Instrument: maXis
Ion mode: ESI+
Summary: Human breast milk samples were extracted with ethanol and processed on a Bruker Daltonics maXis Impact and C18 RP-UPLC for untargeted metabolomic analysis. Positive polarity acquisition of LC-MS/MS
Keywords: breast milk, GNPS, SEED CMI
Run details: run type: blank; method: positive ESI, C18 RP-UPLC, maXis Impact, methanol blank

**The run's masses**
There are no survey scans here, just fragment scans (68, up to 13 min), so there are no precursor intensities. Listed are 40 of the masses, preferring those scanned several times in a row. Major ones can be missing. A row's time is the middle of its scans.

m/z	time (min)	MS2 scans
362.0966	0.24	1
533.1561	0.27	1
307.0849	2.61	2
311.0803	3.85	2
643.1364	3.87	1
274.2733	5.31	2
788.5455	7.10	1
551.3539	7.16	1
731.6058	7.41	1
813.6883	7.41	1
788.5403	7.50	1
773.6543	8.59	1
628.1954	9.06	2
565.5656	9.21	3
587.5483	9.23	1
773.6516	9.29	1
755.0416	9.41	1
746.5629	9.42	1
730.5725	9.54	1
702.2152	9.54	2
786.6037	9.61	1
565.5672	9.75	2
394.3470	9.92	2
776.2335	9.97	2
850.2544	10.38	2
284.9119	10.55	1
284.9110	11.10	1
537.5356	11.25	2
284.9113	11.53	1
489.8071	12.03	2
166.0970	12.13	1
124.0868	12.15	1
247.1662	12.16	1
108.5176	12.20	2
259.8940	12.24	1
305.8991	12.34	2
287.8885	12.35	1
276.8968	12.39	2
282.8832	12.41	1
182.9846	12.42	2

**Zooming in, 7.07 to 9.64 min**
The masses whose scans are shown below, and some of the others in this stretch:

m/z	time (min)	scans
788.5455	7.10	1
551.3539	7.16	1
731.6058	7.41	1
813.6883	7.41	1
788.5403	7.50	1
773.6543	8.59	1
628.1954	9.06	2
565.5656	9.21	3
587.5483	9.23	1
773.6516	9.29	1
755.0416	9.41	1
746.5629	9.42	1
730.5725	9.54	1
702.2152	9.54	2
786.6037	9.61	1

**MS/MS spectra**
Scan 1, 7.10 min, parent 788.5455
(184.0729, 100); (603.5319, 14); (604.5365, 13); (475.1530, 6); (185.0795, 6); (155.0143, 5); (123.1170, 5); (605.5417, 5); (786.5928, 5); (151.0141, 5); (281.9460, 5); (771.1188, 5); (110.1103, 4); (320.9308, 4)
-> C42H79NO10P+; most likely C42H78NO10P as [M+H]+. No structure assigned.
Peak formulas, by exact mass: 123.1170: C9H15+ | 184.0729: C5H15NO4P+ | 603.5319: C39H71O4+

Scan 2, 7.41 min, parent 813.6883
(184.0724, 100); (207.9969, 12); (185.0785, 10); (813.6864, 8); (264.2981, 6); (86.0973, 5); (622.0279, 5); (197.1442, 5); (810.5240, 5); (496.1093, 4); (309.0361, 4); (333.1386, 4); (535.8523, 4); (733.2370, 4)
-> Fragments are those of a sphingomyelin. Mass fits SM 42:2;O2, C47H93N2O6P, as [M+H]+.
Peak formulas, by exact mass: 86.0973: C5H12N+ | 184.0724: C5H15NO4P+ | 813.6864: C47H94N2O6P+ (precursor)

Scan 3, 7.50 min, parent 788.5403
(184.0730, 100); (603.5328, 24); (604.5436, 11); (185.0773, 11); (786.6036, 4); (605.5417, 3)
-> C42H79NO10P+; most likely C42H78NO10P as [M+H]+. No structure assigned. Class: Glycerophospholipids.
Peak formulas, by exact mass: 184.0730: C5H15NO4P+ | 603.5328: C39H71O4+ | 604.5436: C35H75NO4P+

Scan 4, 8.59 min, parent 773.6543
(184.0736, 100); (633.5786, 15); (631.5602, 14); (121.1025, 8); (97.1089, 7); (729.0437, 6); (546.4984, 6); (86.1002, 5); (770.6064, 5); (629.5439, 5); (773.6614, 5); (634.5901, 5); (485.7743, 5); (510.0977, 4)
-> sphingomyelin; SM 39:1;O2; C44H89N2O6P; [M+H]+.
Peak formulas, by exact mass: 184.0736: C5H15NO4P+ | 546.4984: C32H69NO3P+ | 634.5901: C37H81NO4P+ | 773.6614: C44H90N2O6P+ (precursor)

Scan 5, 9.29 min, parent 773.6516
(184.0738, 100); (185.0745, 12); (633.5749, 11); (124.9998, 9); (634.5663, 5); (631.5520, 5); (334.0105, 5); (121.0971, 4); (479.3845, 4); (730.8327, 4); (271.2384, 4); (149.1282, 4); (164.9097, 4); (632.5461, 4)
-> [M+H]+ of SM 39:1;O2, C44H89N2O6P (rule-based lipid annotation). Sum composition; the individual chains are not resolved.
Peak formulas, by exact mass: 121.0971: C4H13N2O2+ | 124.9998: C2H6O4P+ | 184.0738: C5H15NO4P+ | 271.2384: C15H31N2O2+ | 479.3845: C26H56O5P+ | 631.5520: C36H76N2O4P+

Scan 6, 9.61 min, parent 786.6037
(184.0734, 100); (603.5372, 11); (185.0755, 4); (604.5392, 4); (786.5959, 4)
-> Fragments are those of a phosphatidylcholine. Mass fits PC 36:2, C44H84NO8P, as [M+H]+.
Peak formulas, by exact mass: 184.0734: C5H15NO4P+ | 786.5959: C44H85NO8P+ (precursor)

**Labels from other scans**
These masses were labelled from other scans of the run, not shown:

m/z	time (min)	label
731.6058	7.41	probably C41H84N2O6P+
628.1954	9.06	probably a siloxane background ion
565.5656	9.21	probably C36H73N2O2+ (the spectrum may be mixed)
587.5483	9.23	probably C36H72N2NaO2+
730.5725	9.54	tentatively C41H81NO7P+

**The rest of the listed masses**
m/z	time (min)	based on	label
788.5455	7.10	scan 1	probably C42H78NO10P [M+H]+
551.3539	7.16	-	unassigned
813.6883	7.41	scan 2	SM 42:2;O2, C47H93N2O6P [M+H]+
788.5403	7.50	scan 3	probably C42H78NO10P [M+H]+
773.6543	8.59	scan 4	SM 39:1;O2, C44H89N2O6P [M+H]+
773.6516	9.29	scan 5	SM 39:1;O2, C44H89N2O6P [M+H]+
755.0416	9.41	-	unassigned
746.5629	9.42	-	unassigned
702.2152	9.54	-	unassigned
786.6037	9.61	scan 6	PC 36:2, C44H84NO8P [M+H]+